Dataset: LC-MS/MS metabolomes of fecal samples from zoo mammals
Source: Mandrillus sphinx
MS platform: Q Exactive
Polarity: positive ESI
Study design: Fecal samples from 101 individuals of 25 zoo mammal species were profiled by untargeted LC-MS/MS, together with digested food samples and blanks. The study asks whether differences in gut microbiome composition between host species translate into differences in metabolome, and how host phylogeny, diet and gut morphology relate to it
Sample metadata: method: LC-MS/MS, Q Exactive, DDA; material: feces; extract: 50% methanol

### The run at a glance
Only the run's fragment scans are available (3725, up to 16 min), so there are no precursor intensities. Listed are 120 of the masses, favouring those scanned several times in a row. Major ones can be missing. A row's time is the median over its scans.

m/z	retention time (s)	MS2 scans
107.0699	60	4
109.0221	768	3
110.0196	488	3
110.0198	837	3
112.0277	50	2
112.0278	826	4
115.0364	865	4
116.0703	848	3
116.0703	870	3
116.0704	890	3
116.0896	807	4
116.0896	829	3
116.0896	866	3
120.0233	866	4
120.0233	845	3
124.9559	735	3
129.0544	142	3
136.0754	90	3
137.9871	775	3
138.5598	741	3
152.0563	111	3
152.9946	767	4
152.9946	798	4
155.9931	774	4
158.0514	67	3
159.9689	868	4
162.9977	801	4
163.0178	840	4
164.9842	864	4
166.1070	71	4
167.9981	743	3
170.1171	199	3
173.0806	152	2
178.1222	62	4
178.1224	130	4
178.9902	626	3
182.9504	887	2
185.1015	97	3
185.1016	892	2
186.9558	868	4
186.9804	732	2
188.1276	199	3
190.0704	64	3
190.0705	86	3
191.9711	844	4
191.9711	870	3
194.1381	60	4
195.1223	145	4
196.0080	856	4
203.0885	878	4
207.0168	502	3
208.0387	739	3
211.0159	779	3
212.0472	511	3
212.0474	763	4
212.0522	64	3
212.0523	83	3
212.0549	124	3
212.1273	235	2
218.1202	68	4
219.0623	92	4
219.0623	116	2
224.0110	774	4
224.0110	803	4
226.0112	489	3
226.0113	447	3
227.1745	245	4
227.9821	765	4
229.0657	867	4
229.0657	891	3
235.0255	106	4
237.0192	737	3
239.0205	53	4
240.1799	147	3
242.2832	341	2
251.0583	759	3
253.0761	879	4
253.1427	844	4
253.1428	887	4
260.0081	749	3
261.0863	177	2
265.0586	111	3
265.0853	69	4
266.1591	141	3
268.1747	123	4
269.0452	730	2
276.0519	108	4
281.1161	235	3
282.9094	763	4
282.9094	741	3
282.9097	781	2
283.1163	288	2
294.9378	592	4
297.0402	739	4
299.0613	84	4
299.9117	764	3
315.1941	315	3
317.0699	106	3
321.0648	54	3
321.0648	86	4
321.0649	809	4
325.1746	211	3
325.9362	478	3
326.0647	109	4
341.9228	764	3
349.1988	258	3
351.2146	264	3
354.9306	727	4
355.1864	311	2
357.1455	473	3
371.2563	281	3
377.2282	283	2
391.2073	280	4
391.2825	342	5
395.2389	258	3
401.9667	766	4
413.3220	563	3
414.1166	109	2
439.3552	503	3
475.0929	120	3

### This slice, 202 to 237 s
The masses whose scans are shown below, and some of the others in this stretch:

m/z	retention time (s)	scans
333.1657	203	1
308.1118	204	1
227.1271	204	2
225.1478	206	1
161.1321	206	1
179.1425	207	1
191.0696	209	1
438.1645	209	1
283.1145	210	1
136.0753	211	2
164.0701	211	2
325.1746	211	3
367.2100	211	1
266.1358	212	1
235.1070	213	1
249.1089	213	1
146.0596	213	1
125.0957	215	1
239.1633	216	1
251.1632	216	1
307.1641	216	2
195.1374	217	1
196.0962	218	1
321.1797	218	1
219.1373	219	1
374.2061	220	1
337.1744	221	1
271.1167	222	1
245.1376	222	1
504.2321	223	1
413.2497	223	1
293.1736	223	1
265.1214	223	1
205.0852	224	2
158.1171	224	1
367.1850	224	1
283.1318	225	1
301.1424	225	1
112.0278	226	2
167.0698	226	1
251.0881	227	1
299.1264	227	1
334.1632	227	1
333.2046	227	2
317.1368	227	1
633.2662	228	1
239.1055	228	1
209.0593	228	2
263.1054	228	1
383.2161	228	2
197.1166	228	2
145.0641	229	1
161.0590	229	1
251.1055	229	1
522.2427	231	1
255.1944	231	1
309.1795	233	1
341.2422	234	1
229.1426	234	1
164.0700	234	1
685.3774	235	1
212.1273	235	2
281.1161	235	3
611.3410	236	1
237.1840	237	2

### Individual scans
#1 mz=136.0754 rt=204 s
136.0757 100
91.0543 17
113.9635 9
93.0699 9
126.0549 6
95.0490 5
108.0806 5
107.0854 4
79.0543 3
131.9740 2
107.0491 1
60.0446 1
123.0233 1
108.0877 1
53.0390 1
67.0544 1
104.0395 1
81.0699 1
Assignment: Ion formula C8H10NO+; adduct and structure open. Estimated probability 1.00.
Peak formulas, by exact mass: m/z 53.0390 C4H5+ loss of C4H5NO; m/z 60.0446 C2H6NO+ loss of C6H4; m/z 67.0544 C5H7+ loss of C3H3NO; m/z 79.0543 C6H7+ loss of C2H3NO; m/z 81.0699 C6H9+ loss of C2HNO; m/z 91.0543 C7H7+ loss of CH3NO; m/z 93.0699 C7H9+ loss of HNCO; m/z 95.0490 C6H7O+ loss of C2H3N; m/z 107.0491 C7H7O+ loss of CH3N; m/z 108.0806 C7H10N+ loss of CO; m/z 136.0757 precursor

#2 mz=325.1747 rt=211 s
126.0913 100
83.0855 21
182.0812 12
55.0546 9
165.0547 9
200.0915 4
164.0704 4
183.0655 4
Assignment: Ion formula probably C16H25N2O5+. Estimated probability 0.58.
Peak formulas, by exact mass: m/z 55.0546 C4H7+; m/z 83.0855 C6H11+; m/z 126.0913 C7H12NO+ loss of C9H13NO4; m/z 164.0704 C9H10NO2+ loss of C7H15NO3; m/z 165.0547 C9H9O3+ loss of C7H16N2O2; m/z 182.0812 C9H12NO3+ loss of C7H13NO2; m/z 200.0915 C9H14NO4+ loss of C7H11NO

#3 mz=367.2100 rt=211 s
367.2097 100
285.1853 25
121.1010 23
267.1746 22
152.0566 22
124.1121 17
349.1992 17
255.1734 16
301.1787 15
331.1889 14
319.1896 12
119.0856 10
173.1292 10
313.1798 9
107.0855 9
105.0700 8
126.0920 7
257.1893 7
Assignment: Neutral losses: 3 H2O to 313.1798. Fragments with one fitting formula: 124.1121 C8H14N+, 121.1010 C9H13+, 119.0856 C9H11+, 107.0855 C8H11+, 105.0700 C8H9+. No confident formula. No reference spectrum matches.

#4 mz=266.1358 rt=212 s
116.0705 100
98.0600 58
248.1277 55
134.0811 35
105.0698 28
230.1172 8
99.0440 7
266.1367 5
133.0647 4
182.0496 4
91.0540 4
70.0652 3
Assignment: Fragments with one fitting formula: 134.0811 C5H12NO3+, 116.0705 C5H10NO2+, 99.0440 C5H7O2+, 98.0600 C5H8NO+. No confident formula. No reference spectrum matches.

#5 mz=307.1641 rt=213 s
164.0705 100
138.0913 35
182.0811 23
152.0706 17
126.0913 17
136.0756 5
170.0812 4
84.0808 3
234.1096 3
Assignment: Ion formula C16H23N2O4+; adduct and structure open. Estimated probability 0.99.
Peak formulas, by exact mass: m/z 126.0913 C7H12NO+ loss of C9H11NO3; m/z 136.0756 C8H10NO+ loss of C8H13NO3; m/z 138.0913 C8H12NO+ loss of C8H11NO3; m/z 152.0706 C8H10NO2+ loss of C8H13NO2; m/z 164.0705 C9H10NO2+ loss of C7H13NO2; m/z 182.0811 C9H12NO3+ loss of C7H11NO

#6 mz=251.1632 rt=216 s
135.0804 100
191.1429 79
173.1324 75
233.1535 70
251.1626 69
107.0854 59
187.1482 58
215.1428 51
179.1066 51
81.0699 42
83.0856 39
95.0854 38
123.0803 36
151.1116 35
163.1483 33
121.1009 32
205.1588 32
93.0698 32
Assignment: Level 3: related to the [M+H-H2O]+ ion of 5-hydroxyculmorin, CC1(C)C(O)CCC2(C)C3C(O)CC2(C)C(O)C31, with +O -H2 (+13.9793 Da). 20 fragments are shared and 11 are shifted. Ion formula C15H23O3+. The scaffold is a hypothesis.
Peak formulas, by exact mass: m/z 81.0699 C6H9+ loss of C9H14O3; m/z 83.0856 C6H11+ loss of C9H12O3; m/z 93.0698 C7H9+ loss of C8H14O3; m/z 95.0854 C7H11+ loss of C8H12O3; m/z 107.0854 C8H11+ loss of C7H12O3; m/z 121.1009 C9H13+ loss of C6H10O3; m/z 123.0803 C8H11O+ loss of C7H12O2; m/z 135.0804 C9H11O+ loss of C6H12O2; m/z 151.1116 C10H15O+ loss of C5H8O2; m/z 173.1324 C13H17+ loss of C2H6O3; m/z 191.1429 C13H19O+ loss of C2H4O2; m/z 205.1588 C14H21O+ loss of CH2O2; m/z 215.1428 C15H19O+ loss of 2 H2O; m/z 233.1535 C15H21O2+ loss of H2O; m/z 251.1626 precursor

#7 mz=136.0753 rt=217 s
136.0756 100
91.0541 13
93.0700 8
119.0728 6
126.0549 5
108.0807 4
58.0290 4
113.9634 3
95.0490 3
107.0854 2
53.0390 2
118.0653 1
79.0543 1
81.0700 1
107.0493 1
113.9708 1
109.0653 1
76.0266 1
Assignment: Ion formula C8H10NO+; adduct and structure open. May be an in-source fragment. Estimated probability 1.00.
Peak formulas, by exact mass: m/z 53.0390 C4H5+ loss of C4H5NO; m/z 58.0290 C2H4NO+ loss of C6H6; m/z 79.0543 C6H7+ loss of C2H3NO; m/z 81.0700 C6H9+ loss of C2HNO; m/z 91.0541 C7H7+ loss of CH3NO; m/z 93.0700 C7H9+ loss of HNCO; m/z 95.0490 C6H7O+ loss of C2H3N; m/z 107.0493 C7H7O+ loss of CH3N; m/z 108.0807 C7H10N+ loss of CO; m/z 109.0653 C7H9O+ loss of HCN; m/z 118.0653 C8H8N+ loss of H2O; m/z 119.0728 C8H9N+•; m/z 136.0756 precursor

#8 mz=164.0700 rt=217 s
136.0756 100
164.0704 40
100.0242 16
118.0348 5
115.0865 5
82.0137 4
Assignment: Ion formula C9H10NO2+; adduct and structure open. Another ion of the same compound would help confirm this. Estimated probability 0.98.
Peak formulas, by exact mass: m/z 136.0756 C8H10NO+ loss of CO; m/z 164.0704 precursor

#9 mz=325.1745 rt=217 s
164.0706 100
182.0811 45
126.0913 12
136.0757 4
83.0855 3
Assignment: Ion formula C16H25N2O5+; adduct and structure open. Another ion of the same compound would help confirm this. Estimated probability 0.96.
Peak formulas, by exact mass: m/z 126.0913 C7H12NO+ loss of C9H13NO4; m/z 136.0757 C8H10NO+ loss of C8H15NO4; m/z 164.0706 C9H10NO2+ loss of C7H15NO3; m/z 182.0811 C9H12NO3+ loss of C7H13NO2

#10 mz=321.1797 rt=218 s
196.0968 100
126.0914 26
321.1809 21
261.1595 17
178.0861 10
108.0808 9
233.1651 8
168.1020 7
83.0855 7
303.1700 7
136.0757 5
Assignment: Ion formula probably C17H25N2O4+. Estimated probability 0.81.
Peak formulas, by exact mass: m/z 83.0855 C6H11+; m/z 108.0808 C7H10N+; m/z 126.0914 C7H12NO+ loss of C10H13NO3; m/z 136.0757 C8H10NO+ loss of C9H15NO3; m/z 168.1020 C9H14NO2+ loss of C8H11NO2; m/z 178.0861 C10H12NO2+ loss of C7H13NO2; m/z 196.0968 C10H14NO3+ loss of C7H11NO; m/z 233.1651 C14H21N2O+ loss of C3H4O3; m/z 261.1595 C15H21N2O2+ loss of C2H4O2; m/z 303.1700 C17H23N2O3+ loss of H2O; m/z 321.1809 precursor

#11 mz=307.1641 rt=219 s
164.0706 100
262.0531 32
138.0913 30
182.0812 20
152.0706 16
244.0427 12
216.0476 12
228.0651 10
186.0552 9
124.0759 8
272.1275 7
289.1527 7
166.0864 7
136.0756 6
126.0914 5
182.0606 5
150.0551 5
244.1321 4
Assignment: Ion formula C16H23N2O4+; adduct and structure open. Estimated probability 0.99.
Peak formulas, by exact mass: m/z 124.0759 C7H10NO+ loss of C9H13NO3; m/z 126.0914 C7H12NO+ loss of C9H11NO3; m/z 136.0756 C8H10NO+ loss of C8H13NO3; m/z 138.0913 C8H12NO+ loss of C8H11NO3; m/z 150.0551 C8H8NO2+ loss of C8H15NO2; m/z 152.0706 C8H10NO2+ loss of C8H13NO2; m/z 164.0706 C9H10NO2+ loss of C7H13NO2; m/z 166.0864 C9H12NO2+ loss of C7H11NO2; m/z 182.0812 C9H12NO3+ loss of C7H11NO; m/z 244.1321 C15H18NO2+ loss of CH5NO2; m/z 272.1275 C16H18NO3+ loss of H2O + NH3

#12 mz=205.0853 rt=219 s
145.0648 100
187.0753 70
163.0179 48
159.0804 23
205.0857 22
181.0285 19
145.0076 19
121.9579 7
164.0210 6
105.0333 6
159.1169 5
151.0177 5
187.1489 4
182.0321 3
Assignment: Ion formula probably C12H13O3+. This scan alone may not settle the call. Estimated probability 0.82.
Peak formulas, by exact mass: m/z 105.0333 C7H5O+ loss of C5H8O2; m/z 145.0648 C10H9O+ loss of C2H4O2; m/z 159.0804 C11H11O+ loss of CH2O2; m/z 187.0753 C12H11O2+ loss of H2O; m/z 205.0857 precursor

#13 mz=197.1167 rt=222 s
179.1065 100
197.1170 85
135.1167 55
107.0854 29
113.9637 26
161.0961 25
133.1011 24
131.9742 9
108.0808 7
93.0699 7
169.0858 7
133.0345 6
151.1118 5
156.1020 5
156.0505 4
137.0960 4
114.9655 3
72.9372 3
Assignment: [M+H]+ of Loliolide (C11H16O3); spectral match. CC1(C)CC(O)CC2(C)OC(=O)C=C12 A positional isomer or stereoisomer could give the same spectrum.
Peak formulas, by exact mass: m/z 93.0699 C7H9+ loss of C4H8O3; m/z 107.0854 C8H11+ loss of C3H6O3; m/z 133.1011 C10H13+ loss of CH2O2 + H2O; m/z 135.1167 C10H15+ loss of CH2O3; m/z 137.0960 C9H13O+ loss of C2H4O2; m/z 151.1118 C10H15O+ loss of CH2O2; m/z 161.0961 C11H13O+ loss of 2 H2O; m/z 179.1065 C11H15O2+ loss of H2O; m/z 197.1170 precursor

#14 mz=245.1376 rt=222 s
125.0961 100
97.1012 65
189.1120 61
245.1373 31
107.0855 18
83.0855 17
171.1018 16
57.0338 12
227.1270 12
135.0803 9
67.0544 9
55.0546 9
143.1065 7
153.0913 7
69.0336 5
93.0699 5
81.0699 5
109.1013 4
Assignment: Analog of Diethyl 2-methyl-3-oxosuccinate (CCOC(=O)C(=O)C(C)C(=O)OCC); mass difference +42.0470, +C3H6. (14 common, 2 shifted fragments) Likely C12H20O5, observed as [M+H]+. Treat the relationship as a lead only.
Peak formulas, by exact mass: m/z 55.0546 C4H7+ loss of C8H14O5; m/z 57.0338 C3H5O+ loss of C9H16O4; m/z 67.0544 C5H7+ loss of C7H14O5; m/z 69.0336 C4H5O+ loss of C8H16O4; m/z 81.0699 C6H9+ loss of C6H12O5; m/z 83.0855 C6H11+ loss of C6H10O5; m/z 93.0699 C7H9+ loss of C5H12O5; m/z 97.1012 C7H13+ loss of C5H8O5; m/z 107.0855 C8H11+ loss of C4H10O5; m/z 109.1013 C8H13+ loss of C4H8O5; m/z 125.0961 C8H13O+ loss of C4H8O4; m/z 135.0803 C9H11O+; m/z 153.0913 C9H13O2+ loss of C3H8O3; m/z 171.1018 C9H15O3+ loss of C3H6O2; m/z 189.1120 C9H17O4+ loss of C3H4O; m/z 245.1373 precursor

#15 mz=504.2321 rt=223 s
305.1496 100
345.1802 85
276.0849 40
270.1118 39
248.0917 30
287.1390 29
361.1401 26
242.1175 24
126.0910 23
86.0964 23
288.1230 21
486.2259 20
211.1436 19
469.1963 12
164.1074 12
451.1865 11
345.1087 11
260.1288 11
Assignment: Ion formula probably C25H34N3O8+. Estimated probability 0.80.
Peak formulas, by exact mass: m/z 86.0964 C5H12N+; m/z 126.0910 C7H12NO+; m/z 164.1074 C10H14NO+; m/z 211.1436 C11H19N2O2+; m/z 242.1175 C15H16NO2+; m/z 248.0917 C13H14NO4+; m/z 260.1288 C15H18NO3+; m/z 270.1118 C16H16NO3+; m/z 276.0849 C11H16O8+•; m/z 287.1390 C16H19N2O3+; m/z 288.1230 C16H18NO4+; m/z 305.1496 C16H21N2O4+ loss of C9H13NO4; m/z 345.1087 C17H17N2O6+ loss of C8H17NO2; m/z 345.1802 C19H25N2O4+ loss of C6H9NO4; m/z 361.1401 C18H21N2O6+ loss of C7H13NO2; m/z 451.1865 C25H27N2O6+ loss of 2 H2O + NH3; m/z 469.1963 C25H29N2O7+ loss of H2O + NH3

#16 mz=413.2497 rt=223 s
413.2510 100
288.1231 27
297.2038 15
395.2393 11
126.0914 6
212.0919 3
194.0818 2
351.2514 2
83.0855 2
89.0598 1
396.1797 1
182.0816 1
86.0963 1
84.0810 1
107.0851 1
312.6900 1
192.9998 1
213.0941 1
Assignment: Fragments with one fitting formula: 126.0914 C7H12NO+, 89.0598 C4H9O2+, 83.0855 C6H11+. No confident formula. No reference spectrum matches.

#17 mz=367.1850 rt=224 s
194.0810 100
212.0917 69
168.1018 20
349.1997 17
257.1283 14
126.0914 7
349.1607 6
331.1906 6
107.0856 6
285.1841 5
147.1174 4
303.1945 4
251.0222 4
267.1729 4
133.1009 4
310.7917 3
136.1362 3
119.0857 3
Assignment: Ion formula probably C18H27N2O6+. Estimated probability 0.51.
Peak formulas, by exact mass: m/z 107.0856 C8H11+; m/z 126.0914 C7H12NO+; m/z 147.1174 C11H15+; m/z 168.1018 C9H14NO2+ loss of C9H13NO4; m/z 194.0810 C10H12NO3+ loss of C8H15NO3; m/z 212.0917 C10H14NO4+ loss of C8H13NO2; m/z 257.1283 C15H17N2O2+

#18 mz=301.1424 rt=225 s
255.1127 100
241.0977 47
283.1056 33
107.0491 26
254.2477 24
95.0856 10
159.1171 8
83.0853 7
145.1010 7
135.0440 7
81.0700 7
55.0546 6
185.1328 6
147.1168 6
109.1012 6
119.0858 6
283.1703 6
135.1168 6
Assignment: Ion formula probably C18H21O4+. This scan alone may not settle the call. Some main peaks are unassigned, so the spectrum may be mixed.

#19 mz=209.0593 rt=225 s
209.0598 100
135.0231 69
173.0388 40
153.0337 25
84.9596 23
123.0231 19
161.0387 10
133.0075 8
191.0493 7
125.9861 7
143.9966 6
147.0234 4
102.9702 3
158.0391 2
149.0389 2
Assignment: Formula only (level 4): ion C14H9O2+; adduct uncertain.

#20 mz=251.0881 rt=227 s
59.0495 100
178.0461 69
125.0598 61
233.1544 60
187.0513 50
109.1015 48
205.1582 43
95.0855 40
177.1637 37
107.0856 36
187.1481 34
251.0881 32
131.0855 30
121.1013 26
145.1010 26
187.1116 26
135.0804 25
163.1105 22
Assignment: Fragments with one fitting formula: 135.0804 C9H11O+, 125.0598 C7H9O2+, 121.1013 C9H13+, 109.1015 C8H13+, 107.0856 C8H11+, 95.0855 C7H11+, 59.0495 C3H7O+. No confident formula. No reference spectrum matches.

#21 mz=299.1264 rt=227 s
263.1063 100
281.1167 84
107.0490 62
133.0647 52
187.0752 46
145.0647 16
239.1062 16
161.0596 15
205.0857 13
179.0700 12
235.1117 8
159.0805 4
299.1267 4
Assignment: Level 2: Enterolactone | C18H18O4 | [M+H]+ | c1c(O)cccc1CC1C(=O)OCC1Cc1cccc(O)c1.
Peak formulas, by exact mass: m/z 107.0490 C7H7O+ loss of C11H12O3; m/z 133.0647 C9H9O+ loss of C9H10O3; m/z 145.0647 C10H9O+ loss of C8H10O3; m/z 159.0805 C11H11O+ loss of C7H8O3; m/z 161.0596 C10H9O2+ loss of C8H10O2; m/z 179.0700 C10H11O3+ loss of C8H8O; m/z 187.0752 C12H11O2+ loss of C6H8O2; m/z 205.0857 C12H13O3+ loss of C6H6O; m/z 235.1117 C17H15O+ loss of CH2O2 + H2O; m/z 239.1062 C16H15O2+ loss of C2H4O2; m/z 263.1063 C18H15O2+ loss of 2 H2O; m/z 281.1167 C18H17O3+ loss of H2O; m/z 299.1267 precursor

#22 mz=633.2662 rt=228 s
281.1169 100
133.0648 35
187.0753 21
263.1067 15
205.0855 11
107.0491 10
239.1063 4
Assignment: Tentative formulas, best first: C36H41O10+, score 0.61. If right, neutral C36H40O10, [M+H]+. If C36H41O10+: assigned product ions: 281.1169 C18H17O3+, 263.1067 C18H15O2+, 205.0855 C12H13O3+, 187.0753 C12H11O2+, 133.0648 C9H9O+, 107.0491 C7H7O+. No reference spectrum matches.

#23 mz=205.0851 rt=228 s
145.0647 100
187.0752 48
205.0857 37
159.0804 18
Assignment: Ion formula C12H13O3+; adduct and structure open. Estimated probability 1.00.
Peak formulas, by exact mass: m/z 145.0647 C10H9O+ loss of C2H4O2; m/z 159.0804 C11H11O+ loss of CH2O2; m/z 187.0752 C12H11O2+ loss of H2O; m/z 205.0857 precursor

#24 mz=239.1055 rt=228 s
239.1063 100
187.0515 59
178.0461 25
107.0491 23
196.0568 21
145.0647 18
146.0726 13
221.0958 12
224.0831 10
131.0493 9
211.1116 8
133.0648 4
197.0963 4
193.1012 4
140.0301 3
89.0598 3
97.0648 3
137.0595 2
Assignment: Ion formula C16H15O2+; adduct and structure open.

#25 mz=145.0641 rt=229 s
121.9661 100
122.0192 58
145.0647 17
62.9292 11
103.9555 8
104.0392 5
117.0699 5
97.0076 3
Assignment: Ion formula C10H9O+; adduct and structure open. This scan alone may not settle the call. Some main peaks are unassigned, so the spectrum may be mixed.

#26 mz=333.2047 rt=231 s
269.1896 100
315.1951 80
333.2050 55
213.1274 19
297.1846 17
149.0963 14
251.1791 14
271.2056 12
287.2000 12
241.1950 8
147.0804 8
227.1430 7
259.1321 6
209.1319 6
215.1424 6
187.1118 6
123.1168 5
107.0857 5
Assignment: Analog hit: 11a-Hydroxy-4,4,9-trimethyl-9-vinyl-1,2,3,4,9,10,11,11a-octahydrodibenzo[c,e]oxepine-5,7-dione | C=CC1(C)C=C2C(=O)OC(=O)C3=C(CCCC3(C)C)C2(O)CC1 | [M+H]+ | delta +16.0313 | +CH4. 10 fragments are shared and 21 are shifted. That gives C20H28O4 ([M+H]+). The link is tentative.
Peak formulas, by exact mass: m/z 107.0857 C8H11+; m/z 123.1168 C9H15+; m/z 147.0804 C10H11O+ loss of C10H18O3; m/z 213.1274 C15H17O+ loss of C5H12O3; m/z 215.1424 C15H19O+ loss of C5H10O3; m/z 227.1430 C16H19O+ loss of C4H10O3; m/z 241.1950 C18H25+ loss of C2H4O4; m/z 251.1791 C19H23+; m/z 259.1321 C16H19O3+ loss of C4H10O; m/z 269.1896 C19H25O+ loss of CH2O2 + H2O; m/z 271.2056 C19H27O+ loss of CH2O3; m/z 287.2000 C19H27O2+ loss of CH2O2; m/z 297.1846 C20H25O2+ loss of 2 H2O; m/z 315.1951 C20H27O3+ loss of H2O; m/z 333.2050 precursor

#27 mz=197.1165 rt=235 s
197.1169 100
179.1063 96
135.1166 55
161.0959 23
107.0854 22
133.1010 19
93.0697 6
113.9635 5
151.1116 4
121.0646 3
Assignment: Loliolide, C11H16O3, [M+H]+, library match (level 2). SMILES CC1(C)CC(O)CC2(C)OC(=O)C=C12.
Peak formulas, by exact mass: m/z 93.0697 C7H9+ loss of C4H8O3; m/z 107.0854 C8H11+ loss of C3H6O3; m/z 121.0646 C8H9O+ loss of C3H8O2; m/z 133.1010 C10H13+ loss of CH2O2 + H2O; m/z 135.1166 C10H15+ loss of CH2O3; m/z 151.1116 C10H15O+ loss of CH2O2; m/z 161.0959 C11H13O+ loss of 2 H2O; m/z 179.1063 C11H15O2+ loss of H2O; m/z 197.1169 precursor

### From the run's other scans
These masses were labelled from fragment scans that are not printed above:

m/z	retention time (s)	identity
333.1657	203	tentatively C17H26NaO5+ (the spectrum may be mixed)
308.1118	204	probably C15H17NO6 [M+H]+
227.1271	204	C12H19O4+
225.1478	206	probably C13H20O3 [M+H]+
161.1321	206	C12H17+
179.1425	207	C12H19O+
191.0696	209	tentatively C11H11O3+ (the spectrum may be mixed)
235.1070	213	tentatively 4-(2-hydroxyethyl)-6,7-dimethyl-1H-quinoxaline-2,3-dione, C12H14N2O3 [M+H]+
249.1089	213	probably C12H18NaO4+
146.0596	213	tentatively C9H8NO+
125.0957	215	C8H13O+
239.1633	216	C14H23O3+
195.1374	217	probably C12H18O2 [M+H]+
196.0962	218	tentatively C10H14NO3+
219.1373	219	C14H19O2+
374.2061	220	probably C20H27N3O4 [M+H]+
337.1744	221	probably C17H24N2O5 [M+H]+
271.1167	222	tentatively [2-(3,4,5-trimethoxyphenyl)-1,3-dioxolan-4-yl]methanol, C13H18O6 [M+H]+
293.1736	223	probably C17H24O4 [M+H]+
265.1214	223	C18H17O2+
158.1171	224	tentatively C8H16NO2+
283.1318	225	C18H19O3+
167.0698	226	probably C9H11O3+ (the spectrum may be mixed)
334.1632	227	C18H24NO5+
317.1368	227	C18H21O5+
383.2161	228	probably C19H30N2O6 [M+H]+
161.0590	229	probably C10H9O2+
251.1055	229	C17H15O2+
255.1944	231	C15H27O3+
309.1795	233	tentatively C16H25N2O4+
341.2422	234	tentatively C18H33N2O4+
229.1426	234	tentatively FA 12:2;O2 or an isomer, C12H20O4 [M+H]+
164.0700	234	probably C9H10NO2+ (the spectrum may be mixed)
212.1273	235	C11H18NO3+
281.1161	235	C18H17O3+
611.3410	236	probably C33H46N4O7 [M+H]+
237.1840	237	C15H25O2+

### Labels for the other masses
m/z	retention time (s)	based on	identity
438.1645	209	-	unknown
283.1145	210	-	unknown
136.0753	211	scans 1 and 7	C8H10NO+
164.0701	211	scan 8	probably C9H10NO2+
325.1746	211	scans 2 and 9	tentatively C16H25N2O5+
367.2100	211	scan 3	unknown
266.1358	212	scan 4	unknown
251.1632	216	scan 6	C15H23O3+
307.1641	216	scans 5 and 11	C16H23N2O4+
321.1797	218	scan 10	tentatively C17H25N2O4+
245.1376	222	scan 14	probably C12H20O5 [M+H]+
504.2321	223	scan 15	tentatively C25H34N3O8+
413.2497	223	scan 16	unknown
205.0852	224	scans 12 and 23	tentatively C12H13O3+
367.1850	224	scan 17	tentatively C18H27N2O6+
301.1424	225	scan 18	tentatively C18H21O4+ (the spectrum may be mixed)
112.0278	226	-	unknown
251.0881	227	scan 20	unknown
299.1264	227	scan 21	putatively Enterolactone, C18H18O4 [M+H]+
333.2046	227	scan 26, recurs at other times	probably C20H28O4 [M+H]+ (perhaps background, or a peak's tail)
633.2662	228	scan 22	unknown
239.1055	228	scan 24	probably C16H15O2+
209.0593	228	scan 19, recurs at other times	C14H9O2+ (perhaps background, or a peak's tail)
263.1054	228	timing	probably [M+H-2H2O]+ of the molecule that gives 299.1264 (putatively Enterolactone)
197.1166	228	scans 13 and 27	putatively Loliolide, C11H16O3 [M+H]+
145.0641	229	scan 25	probably C10H9O+ (the spectrum may be mixed)
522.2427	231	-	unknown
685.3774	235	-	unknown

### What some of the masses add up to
- At 227 s, 2 masses probably come from one molecule, putatively Enterolactone (C18H18O4): 299.1264 [M+H]+ and 263.1054 [M+H-2H2O]+.